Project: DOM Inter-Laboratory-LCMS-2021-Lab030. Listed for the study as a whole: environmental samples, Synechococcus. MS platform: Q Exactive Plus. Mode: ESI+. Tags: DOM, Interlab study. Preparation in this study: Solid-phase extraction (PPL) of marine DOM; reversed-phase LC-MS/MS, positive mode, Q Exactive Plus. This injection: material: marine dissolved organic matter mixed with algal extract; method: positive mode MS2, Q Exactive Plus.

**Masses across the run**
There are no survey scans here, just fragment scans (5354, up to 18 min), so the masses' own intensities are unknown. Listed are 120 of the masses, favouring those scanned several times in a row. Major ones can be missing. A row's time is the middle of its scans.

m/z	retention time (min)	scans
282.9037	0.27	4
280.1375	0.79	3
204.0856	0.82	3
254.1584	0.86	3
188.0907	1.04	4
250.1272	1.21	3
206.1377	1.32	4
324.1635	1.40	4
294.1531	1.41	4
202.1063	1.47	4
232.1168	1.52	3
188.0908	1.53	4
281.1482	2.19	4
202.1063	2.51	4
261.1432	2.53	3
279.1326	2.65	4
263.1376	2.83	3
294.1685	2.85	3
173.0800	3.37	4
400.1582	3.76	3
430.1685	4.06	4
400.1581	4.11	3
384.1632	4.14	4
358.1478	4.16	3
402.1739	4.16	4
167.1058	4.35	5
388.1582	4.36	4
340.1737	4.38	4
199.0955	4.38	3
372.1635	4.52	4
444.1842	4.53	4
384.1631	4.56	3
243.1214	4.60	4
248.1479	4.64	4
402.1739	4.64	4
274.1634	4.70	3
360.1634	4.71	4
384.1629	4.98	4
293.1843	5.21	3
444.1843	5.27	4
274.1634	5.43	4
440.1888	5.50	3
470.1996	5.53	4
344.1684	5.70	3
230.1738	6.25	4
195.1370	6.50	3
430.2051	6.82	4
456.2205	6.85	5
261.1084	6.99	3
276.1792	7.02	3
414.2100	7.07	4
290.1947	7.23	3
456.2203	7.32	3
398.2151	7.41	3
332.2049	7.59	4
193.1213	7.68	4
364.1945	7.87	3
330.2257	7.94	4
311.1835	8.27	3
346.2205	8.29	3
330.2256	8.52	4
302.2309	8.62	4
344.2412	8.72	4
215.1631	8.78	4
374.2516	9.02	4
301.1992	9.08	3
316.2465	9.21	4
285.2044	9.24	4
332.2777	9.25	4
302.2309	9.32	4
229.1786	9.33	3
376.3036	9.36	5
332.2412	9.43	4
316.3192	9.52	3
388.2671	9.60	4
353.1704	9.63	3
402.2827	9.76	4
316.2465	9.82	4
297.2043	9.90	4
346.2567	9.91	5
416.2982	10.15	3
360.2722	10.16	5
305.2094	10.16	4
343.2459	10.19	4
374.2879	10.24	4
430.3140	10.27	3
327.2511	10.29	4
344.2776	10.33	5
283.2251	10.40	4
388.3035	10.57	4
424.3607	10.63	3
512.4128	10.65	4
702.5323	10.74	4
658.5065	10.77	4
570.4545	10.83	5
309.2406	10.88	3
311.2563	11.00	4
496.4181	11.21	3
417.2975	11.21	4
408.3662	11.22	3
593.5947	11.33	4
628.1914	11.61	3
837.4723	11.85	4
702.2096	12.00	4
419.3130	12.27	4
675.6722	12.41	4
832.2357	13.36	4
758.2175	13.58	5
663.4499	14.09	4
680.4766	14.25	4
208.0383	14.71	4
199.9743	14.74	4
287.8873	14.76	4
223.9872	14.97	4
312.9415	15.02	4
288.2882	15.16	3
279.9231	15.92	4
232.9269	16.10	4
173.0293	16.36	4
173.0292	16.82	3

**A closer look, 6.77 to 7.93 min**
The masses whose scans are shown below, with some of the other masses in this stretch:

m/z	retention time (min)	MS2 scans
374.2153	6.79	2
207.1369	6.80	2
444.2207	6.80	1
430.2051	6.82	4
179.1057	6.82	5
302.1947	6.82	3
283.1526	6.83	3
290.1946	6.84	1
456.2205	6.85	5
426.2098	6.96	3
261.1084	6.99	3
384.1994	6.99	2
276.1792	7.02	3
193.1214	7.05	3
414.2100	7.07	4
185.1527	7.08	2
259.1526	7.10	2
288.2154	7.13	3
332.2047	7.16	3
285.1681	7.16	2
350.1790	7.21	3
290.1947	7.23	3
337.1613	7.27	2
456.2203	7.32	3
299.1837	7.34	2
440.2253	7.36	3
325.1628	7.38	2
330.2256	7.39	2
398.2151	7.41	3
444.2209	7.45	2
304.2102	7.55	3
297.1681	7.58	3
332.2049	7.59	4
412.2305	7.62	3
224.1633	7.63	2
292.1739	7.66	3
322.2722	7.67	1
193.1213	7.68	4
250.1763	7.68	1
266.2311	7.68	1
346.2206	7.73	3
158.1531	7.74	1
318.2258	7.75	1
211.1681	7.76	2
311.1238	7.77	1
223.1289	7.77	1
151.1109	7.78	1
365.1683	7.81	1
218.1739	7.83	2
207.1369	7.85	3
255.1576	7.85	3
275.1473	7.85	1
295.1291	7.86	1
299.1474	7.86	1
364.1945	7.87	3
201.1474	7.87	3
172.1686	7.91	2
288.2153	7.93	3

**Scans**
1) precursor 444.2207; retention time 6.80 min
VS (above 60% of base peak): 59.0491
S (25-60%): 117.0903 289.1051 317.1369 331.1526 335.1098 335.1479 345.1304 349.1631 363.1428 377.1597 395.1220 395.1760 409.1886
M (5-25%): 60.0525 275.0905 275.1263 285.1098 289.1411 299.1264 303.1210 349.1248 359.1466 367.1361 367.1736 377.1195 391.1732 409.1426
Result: Ion C21H34NO9+, likely [M+NH4]+ of C21H30O9; structure open.
Fragment ions:
  391.1732: C21H27O7+
  367.1736: C19H27O7+
  367.1361: C18H23O8+
  363.1428: C19H23O7+
  359.1466: C20H23O6+
  349.1631: C19H25O6+
  345.1304: C19H21O6+
  335.1479: C18H23O6+
  331.1526: C19H23O5+
  317.1369: C18H21O5+
  299.1264: C18H19O4+
  117.0903: C6H13O2+
  59.0491: C3H7O+

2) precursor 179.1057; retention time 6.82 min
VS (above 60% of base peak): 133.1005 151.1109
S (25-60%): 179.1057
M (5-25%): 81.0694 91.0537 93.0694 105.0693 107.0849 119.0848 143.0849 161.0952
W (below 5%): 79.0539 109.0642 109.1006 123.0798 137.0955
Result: The ion is C11H15O2+.
Fragment ions:
  179.1057: C11H15O2+ (precursor)
  161.0952: C11H13O+
  151.1109: C10H15O+
  143.0849: C11H11+
  137.0955: C9H13O+
  133.1005: C10H13+
  123.0798: C8H11O+
  119.0848: C9H11+
  109.0642: C7H9O+
  107.0849: C8H11+
  105.0693: C8H9+
  93.0694: C7H9+
  91.0537: C7H7+
  81.0694: C6H9+

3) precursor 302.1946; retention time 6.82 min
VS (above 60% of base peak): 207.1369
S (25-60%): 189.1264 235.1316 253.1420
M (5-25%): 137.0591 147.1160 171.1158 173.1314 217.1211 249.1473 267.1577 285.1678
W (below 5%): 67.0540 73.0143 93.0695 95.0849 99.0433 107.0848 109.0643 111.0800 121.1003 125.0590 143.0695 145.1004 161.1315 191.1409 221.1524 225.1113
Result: Ion C15H28NO5+, likely [M+NH4]+ of C15H24O5; structure open.
Fragment ions:
  285.1678: C15H25O5+
  267.1577: C15H23O4+
  253.1420: C14H21O4+
  249.1473: C15H21O3+
  235.1316: C14H19O3+
  217.1211: C14H17O2+
  207.1369: C13H19O2+
  189.1264: C13H17O+
  173.1314: C13H17+
  171.1158: C13H15+
  161.1315: C12H17+
  147.1160: C11H15+
  145.1004: C11H13+
  137.0591: C8H9O2+
  125.0590: C7H9O2+
  111.0800: C7H11O+
  107.0848: C8H11+
  67.0540: C5H7+

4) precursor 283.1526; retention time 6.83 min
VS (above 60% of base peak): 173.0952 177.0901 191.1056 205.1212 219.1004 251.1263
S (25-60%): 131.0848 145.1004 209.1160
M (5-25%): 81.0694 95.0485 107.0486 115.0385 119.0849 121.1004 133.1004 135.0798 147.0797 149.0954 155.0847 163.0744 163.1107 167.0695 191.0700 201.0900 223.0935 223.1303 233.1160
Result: The ion is C15H23O5+.
Fragment ions:
  251.1263: C14H19O4+
  233.1160: C14H17O3+
  219.1004: C13H15O3+
  209.1160: C12H17O3+
  205.1212: C13H17O2+
  201.0900: C13H13O2+
  191.1056: C12H15O2+
  177.0901: C11H13O2+
  173.0952: C12H13O+
  167.0695: C9H11O3+
  163.1107: C11H15O+
  163.0744: C10H11O2+
  155.0847: C12H11+
  149.0954: C10H13O+
  147.0797: C10H11O+
  145.1004: C11H13+
  135.0798: C9H11O+
  133.1004: C10H13+
  131.0848: C10H11+
  121.1004: C9H13+
  119.0849: C9H11+
  115.0385: C5H7O3+
  107.0486: C7H7O+
  95.0485: C6H7O+
  81.0694: C6H9+

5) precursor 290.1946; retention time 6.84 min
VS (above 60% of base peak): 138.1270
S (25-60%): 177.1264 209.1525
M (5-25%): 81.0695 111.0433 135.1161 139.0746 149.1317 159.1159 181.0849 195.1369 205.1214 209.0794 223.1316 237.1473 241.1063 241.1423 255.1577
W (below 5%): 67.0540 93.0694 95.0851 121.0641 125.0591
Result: The ion is C14H28NO5+.
Fragment ions:
  255.1577: C14H23O4+
  241.1423: C13H21O4+
  237.1473: C14H21O3+
  223.1316: C13H19O3+
  209.1525: C13H21O2+
  205.1214: C13H17O2+
  195.1369: C12H19O2+
  177.1264: C12H17O+
  159.1159: C12H15+
  149.1317: C11H17+
  139.0746: C8H11O2+
  135.1161: C10H15+
  121.0641: C8H9O+
  111.0433: C6H7O2+
  95.0851: C7H11+
  81.0695: C6H9+

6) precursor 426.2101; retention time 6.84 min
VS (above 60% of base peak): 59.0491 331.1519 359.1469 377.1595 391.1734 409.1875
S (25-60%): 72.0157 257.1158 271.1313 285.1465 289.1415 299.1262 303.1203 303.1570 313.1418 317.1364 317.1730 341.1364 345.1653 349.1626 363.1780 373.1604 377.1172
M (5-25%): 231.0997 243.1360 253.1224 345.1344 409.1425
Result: Ion C21H32NO8+, likely [M+NH4]+ of C21H28O8; structure open.
Fragment ions:
  391.1734: C21H27O7+
  363.1780: C20H27O6+
  359.1469: C20H23O6+
  349.1626: C19H25O6+
  341.1364: C20H21O5+
  331.1519: C19H23O5+
  317.1730: C19H25O4+
  317.1364: C18H21O5+
  313.1418: C19H21O4+
  303.1570: C18H23O4+
  299.1262: C18H19O4+
  289.1415: C17H21O4+
  285.1465: C18H21O3+
  243.1360: C16H19O2+
  231.0997: C14H15O3+
  59.0491: C3H7O+

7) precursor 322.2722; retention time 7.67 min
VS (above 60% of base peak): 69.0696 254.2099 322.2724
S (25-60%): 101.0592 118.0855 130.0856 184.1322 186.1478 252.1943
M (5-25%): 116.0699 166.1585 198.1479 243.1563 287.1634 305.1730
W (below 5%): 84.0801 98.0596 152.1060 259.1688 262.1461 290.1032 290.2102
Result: Ion C20H36NO2+, likely [M+H]+ of C20H35NO2; structure open.
Fragment ions:
  322.2724: C20H36NO2+ (precursor)
  254.2099: C15H28NO2+
  252.1943: C15H26NO2+
  198.1479: C11H20NO2+
  186.1478: C10H20NO2+
  184.1322: C10H18NO2+
  166.1585: C11H20N+
  130.0856: C6H12NO2+
  118.0855: C5H12NO2+
  116.0699: C5H10NO2+
  101.0592: C5H9O2+
  98.0596: C5H8NO+
  84.0801: C5H10N+
  69.0696: C5H9+

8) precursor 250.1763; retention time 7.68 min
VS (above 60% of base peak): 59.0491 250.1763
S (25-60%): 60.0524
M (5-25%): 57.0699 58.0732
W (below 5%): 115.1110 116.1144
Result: Tentatively 13-aminotridec-8-enoic acid, NCCCCC=CCCCCCCC(=O)O or a related isomer (C13H25NO2, [M+Na]+). Likely class: Fatty Acyls. This ion alone may not settle the call.
Fragment ions:
  250.1763: C13H25NNaO2+ (precursor)
  115.1110: C7H15O+
  59.0491: C3H7O+
  57.0699: C4H9+

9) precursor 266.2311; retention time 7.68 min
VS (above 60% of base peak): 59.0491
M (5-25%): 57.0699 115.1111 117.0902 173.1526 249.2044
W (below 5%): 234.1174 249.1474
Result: Tentatively Tri(propylene glycol) butyl ether, CCCCOCC(C)OCC(C)OCC(C)O or a related isomer (C13H28O4, [M+NH4]+). Likely class: Organooxygen compounds.
Fragment ions:
  249.2044: C13H29O4+
  173.1526: C10H21O2+
  117.0902: C6H13O2+
  115.1111: C7H15O+
  59.0491: C3H7O+
  57.0699: C4H9+
Possible structures for C13H28O4 [M+NH4]+ (probability):
  Tri(propylene glycol) butyl ether, CCCCOCC(C)OCC(C)OCC(C)O (37%)
  3-[3-(3-butoxypropoxy)propoxy]propan-1-ol, CCCCOCCCOCCCOCCCO (14%)
  other (49%)

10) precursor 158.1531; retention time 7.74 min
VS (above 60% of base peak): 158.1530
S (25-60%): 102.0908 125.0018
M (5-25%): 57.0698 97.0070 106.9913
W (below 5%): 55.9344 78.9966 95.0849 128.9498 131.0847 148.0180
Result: Ion C9H20NO+, likely [M+H]+ of C9H19NO; structure open.

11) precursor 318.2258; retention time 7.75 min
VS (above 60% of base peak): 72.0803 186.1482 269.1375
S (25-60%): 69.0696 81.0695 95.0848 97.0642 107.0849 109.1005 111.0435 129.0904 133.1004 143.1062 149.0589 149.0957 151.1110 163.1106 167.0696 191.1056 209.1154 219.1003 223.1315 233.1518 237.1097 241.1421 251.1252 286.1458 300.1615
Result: Ion formula probably C16H32NO5+.
Fragment ions:
  241.1421: C13H21O4+
  233.1518: C15H21O2+
  223.1315: C13H19O3+
  186.1482: C10H20NO2+
  167.0696: C9H11O3+
  163.1106: C11H15O+
  151.1110: C10H15O+
  149.0957: C10H13O+
  149.0589: C9H9O2+
  143.1062: C8H15O2+
  133.1004: C10H13+
  129.0904: C7H13O2+
  111.0435: C6H7O2+
  109.1005: C8H13+
  107.0849: C8H11+
  97.0642: C6H9O+
  95.0848: C7H11+
  81.0695: C6H9+
  72.0803: C4H10N+
  69.0696: C5H9+

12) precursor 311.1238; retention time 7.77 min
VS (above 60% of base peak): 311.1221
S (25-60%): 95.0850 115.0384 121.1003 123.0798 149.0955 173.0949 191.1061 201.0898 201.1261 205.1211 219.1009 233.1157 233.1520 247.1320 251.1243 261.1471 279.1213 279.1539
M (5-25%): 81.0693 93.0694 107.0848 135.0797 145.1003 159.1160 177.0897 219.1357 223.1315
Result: Ion C14H24KO5+, likely [M+K]+ of C14H24O5; structure open. This ion alone may not settle the call.
Fragment ions:
  311.1221: C14H24KO5+ (precursor)
  223.1315: C13H19O3+
  219.1357: C14H19O2+
  205.1211: C13H17O2+
  201.1261: C14H17O+
  191.1061: C12H15O2+
  177.0897: C11H13O2+
  173.0949: C12H13O+
  159.1160: C12H15+
  149.0955: C10H13O+
  145.1003: C11H13+
  135.0797: C9H11O+
  123.0798: C8H11O+
  121.1003: C9H13+
  115.0384: C5H7O3+
  107.0848: C8H11+
  95.0850: C7H11+
  93.0694: C7H9+
  81.0693: C6H9+

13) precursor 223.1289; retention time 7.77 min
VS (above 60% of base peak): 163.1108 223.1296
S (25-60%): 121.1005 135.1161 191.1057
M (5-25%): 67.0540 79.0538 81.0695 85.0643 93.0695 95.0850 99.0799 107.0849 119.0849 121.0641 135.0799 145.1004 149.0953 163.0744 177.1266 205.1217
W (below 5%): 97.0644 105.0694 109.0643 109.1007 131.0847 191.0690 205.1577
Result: Ion C11H20NaO3+, likely [M+Na]+ of C11H20O3; structure open. This ion alone may not settle the call.
Fragment ions:
  223.1296: C11H20NaO3+ (precursor)
  163.1108: C11H15O+
  149.0953: C10H13O+
  145.1004: C11H13+
  135.1161: C10H15+
  135.0799: C9H11O+
  131.0847: C10H11+
  121.1005: C9H13+
  121.0641: C8H9O+
  119.0849: C9H11+
  109.1007: C8H13+
  109.0643: C7H9O+
  107.0849: C8H11+
  105.0694: C8H9+
  99.0799: C6H11O+
  97.0644: C6H9O+
  95.0850: C7H11+
  93.0695: C7H9+
  85.0643: C5H9O+
  81.0695: C6H9+
  79.0538: C6H7+
  67.0540: C5H7+

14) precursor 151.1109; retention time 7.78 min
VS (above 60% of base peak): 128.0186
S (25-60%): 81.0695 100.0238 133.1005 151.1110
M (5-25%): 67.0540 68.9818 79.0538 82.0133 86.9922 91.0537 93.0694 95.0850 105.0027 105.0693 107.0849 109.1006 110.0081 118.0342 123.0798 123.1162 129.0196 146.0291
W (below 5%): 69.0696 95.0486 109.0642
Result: The ion is C10H15O+. Much of the strong signal is not assigned to this ion.

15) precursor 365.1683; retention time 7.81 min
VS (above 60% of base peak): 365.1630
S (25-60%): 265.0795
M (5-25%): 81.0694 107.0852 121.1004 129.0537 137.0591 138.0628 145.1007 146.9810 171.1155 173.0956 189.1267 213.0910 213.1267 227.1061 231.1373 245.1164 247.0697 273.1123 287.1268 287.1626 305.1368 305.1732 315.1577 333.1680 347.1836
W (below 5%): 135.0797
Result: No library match. Formula: undetermined. Small ions: 171.1155 C13H15+, 145.1007 C11H13+, 137.0591 C8H9O2+, 135.0797 C9H11O+, 129.0537 C6H9O3+, 121.1004 C9H13+, 107.0852 C8H11+, 81.0694 C6H9+.

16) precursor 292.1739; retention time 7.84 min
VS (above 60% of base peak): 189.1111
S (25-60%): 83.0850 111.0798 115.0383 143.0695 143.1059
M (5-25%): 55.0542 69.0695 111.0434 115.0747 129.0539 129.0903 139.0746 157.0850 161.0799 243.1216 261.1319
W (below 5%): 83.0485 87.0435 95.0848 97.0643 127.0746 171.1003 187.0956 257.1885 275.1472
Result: The ion is C13H26NO6+.
Fragment ions:
  275.1472: C13H23O6+
  261.1319: C12H21O6+
  243.1216: C12H19O5+
  189.1111: C9H17O4+
  187.0956: C9H15O4+
  171.1003: C9H15O3+
  161.0799: C7H13O4+
  157.0850: C8H13O3+
  143.1059: C8H15O2+
  143.0695: C7H11O3+
  139.0746: C8H11O2+
  129.0903: C7H13O2+
  129.0539: C6H9O3+
  127.0746: C7H11O2+
  115.0747: C6H11O2+
  115.0383: C5H7O3+
  111.0798: C7H11O+
  111.0434: C6H7O2+
  97.0643: C6H9O+
  83.0850: C6H11+
  69.0695: C5H9+
  55.0542: C4H7+

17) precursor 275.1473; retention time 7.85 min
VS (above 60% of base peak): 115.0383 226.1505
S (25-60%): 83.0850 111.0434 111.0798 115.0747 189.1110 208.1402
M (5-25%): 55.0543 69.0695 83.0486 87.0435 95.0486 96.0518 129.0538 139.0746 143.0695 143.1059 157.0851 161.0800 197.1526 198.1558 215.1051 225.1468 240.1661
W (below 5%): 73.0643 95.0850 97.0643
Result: The ion is C13H23O6+. This ion alone may not settle the call.
Fragment ions:
  197.1526: C12H21O2+
  189.1110: C9H17O4+
  161.0800: C7H13O4+
  157.0851: C8H13O3+
  143.1059: C8H15O2+
  143.0695: C7H11O3+
  139.0746: C8H11O2+
  129.0538: C6H9O3+
  115.0747: C6H11O2+
  115.0383: C5H7O3+
  111.0798: C7H11O+
  111.0434: C6H7O2+
  97.0643: C6H9O+
  95.0850: C7H11+
  95.0486: C6H7O+
  87.0435: C4H7O2+
  83.0850: C6H11+
  83.0486: C5H7O+
  73.0643: C4H9O+
  69.0695: C5H9+
  55.0543: C4H7+

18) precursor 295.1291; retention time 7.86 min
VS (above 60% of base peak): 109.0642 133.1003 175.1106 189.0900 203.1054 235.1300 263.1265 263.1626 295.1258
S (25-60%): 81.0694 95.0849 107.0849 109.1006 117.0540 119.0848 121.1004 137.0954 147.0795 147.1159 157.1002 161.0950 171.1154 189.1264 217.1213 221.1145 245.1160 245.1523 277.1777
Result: Ion C14H24KO4+, likely [M+K]+ of C14H24O4; structure open. This ion alone may not settle the call.
Fragment ions:
  295.1258: C14H24KO4+ (precursor)
  189.1264: C13H17O+
  175.1106: C12H15O+
  171.1154: C13H15+
  161.0950: C11H13O+
  157.1002: C12H13+
  147.1159: C11H15+
  147.0795: C10H11O+
  137.0954: C9H13O+
  133.1003: C10H13+
  121.1004: C9H13+
  119.0848: C9H11+
  117.0540: C5H9O3+
  109.1006: C8H13+
  109.0642: C7H9O+
  107.0849: C8H11+
  95.0849: C7H11+
  81.0694: C6H9+

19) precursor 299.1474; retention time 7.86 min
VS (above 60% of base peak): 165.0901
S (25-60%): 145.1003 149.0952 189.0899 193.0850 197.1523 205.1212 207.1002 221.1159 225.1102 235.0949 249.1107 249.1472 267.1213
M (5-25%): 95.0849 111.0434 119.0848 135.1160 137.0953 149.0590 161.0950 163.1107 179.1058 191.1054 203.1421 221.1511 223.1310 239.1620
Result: Ion C15H23O6+, likely [M+H]+ of C15H22O6; structure open.
Fragment ions:
  267.1213: C14H19O5+
  249.1107: C14H17O4+
  235.0949: C13H15O4+
  225.1102: C12H17O4+
  223.1310: C13H19O3+
  221.1159: C13H17O3+
  207.1002: C12H15O3+
  205.1212: C13H17O2+
  203.1421: C14H19O+
  197.1523: C12H21O2+
  193.0850: C11H13O3+
  191.1054: C12H15O2+
  189.0899: C12H13O2+
  179.1058: C11H15O2+
  165.0901: C10H13O2+
  163.1107: C11H15O+
  161.0950: C11H13O+
  149.0952: C10H13O+
  149.0590: C9H9O2+
  145.1003: C11H13+
  137.0953: C9H13O+
  135.1160: C10H15+
  119.0848: C9H11+
  111.0434: C6H7O2+
  95.0849: C7H11+

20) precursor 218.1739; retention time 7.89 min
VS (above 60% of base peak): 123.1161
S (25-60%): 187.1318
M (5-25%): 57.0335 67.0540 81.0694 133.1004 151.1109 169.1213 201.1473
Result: Appears at about the same time as scan 13, and together they fit one molecule, C11H20O3, as [M+Na]+ there and [M+NH4]+ here. So this ion is probably C11H24NO3+.
Fragment ions:
  201.1473: C11H21O3+
  187.1318: C10H19O3+
  169.1213: C10H17O2+
  151.1109: C10H15O+
  133.1004: C10H13+
  123.1161: C9H15+
  81.0694: C6H9+
  67.0540: C5H7+
  57.0335: C3H5O+

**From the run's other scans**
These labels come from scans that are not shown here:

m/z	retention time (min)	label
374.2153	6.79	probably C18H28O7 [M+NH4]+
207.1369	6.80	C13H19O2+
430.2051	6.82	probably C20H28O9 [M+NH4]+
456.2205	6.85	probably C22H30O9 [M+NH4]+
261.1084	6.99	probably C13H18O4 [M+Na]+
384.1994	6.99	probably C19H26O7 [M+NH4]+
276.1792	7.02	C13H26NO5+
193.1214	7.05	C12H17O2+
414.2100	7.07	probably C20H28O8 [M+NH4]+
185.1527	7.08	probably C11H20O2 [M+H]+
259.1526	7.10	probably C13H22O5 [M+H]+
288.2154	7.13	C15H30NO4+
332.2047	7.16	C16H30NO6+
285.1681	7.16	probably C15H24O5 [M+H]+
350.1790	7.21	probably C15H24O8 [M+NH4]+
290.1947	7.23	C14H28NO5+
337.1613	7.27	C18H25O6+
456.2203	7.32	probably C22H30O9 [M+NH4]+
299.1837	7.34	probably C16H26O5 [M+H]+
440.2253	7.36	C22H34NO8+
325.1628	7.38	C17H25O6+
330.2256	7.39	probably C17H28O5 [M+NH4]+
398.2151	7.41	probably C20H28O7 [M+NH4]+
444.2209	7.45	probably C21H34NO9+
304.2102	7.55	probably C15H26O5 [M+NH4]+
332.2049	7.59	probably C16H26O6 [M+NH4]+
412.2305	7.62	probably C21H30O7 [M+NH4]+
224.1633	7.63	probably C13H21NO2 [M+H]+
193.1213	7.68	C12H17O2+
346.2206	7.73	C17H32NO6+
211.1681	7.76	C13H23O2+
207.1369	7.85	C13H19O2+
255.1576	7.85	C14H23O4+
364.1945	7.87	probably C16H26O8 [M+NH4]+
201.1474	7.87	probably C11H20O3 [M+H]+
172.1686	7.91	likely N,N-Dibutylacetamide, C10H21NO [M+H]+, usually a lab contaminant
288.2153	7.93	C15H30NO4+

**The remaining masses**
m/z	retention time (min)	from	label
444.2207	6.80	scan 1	probably C21H30O9 [M+NH4]+
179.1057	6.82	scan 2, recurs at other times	C11H15O2+ (perhaps background, or a peak's tail)
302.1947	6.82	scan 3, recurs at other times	probably C15H24O5 [M+NH4]+ (perhaps background, or a peak's tail)
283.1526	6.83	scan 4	C15H23O5+
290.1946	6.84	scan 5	C14H28NO5+
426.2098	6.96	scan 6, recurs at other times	probably C21H28O8 [M+NH4]+ (perhaps background, or a peak's tail)
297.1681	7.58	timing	probably [M+H-H2O]+ of the molecule that gives 332.2049 (C16H26O6)
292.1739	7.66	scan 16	C13H26NO6+
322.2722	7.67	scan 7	probably C20H35NO2 [M+H]+
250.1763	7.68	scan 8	tentatively 13-aminotridec-8-enoic acid or an isomer, C13H25NO2 [M+Na]+
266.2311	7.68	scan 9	tentatively Tri(propylene glycol) butyl ether or an isomer, C13H28O4 [M+NH4]+, usually a lab contaminant
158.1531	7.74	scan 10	probably C9H19NO [M+H]+
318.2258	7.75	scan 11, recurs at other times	tentatively C16H32NO5+ (perhaps background, or a peak's tail)
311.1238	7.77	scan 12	probably C14H24O5 [M+K]+
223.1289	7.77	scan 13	probably C11H20O3 [M+Na]+
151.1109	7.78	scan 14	probably C10H15O+ (the spectrum may be mixed)
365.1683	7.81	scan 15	not assigned
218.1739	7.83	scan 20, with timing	probably [M+NH4]+ of the molecule that gives 223.1289 (C11H20O3)
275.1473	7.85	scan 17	probably C13H23O6+
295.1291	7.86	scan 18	probably C14H24O4 [M+K]+
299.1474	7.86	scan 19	probably C15H22O6 [M+H]+

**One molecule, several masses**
- At 7.59 min, 2 masses probably come from one molecule, C16H26O6: 332.2049 [M+NH4]+ and 297.1681 [M+H-H2O]+.
- At 7.77 min, 2 masses probably come from one molecule, C11H20O3: 223.1289 [M+Na]+ and 218.1739 [M+NH4]+.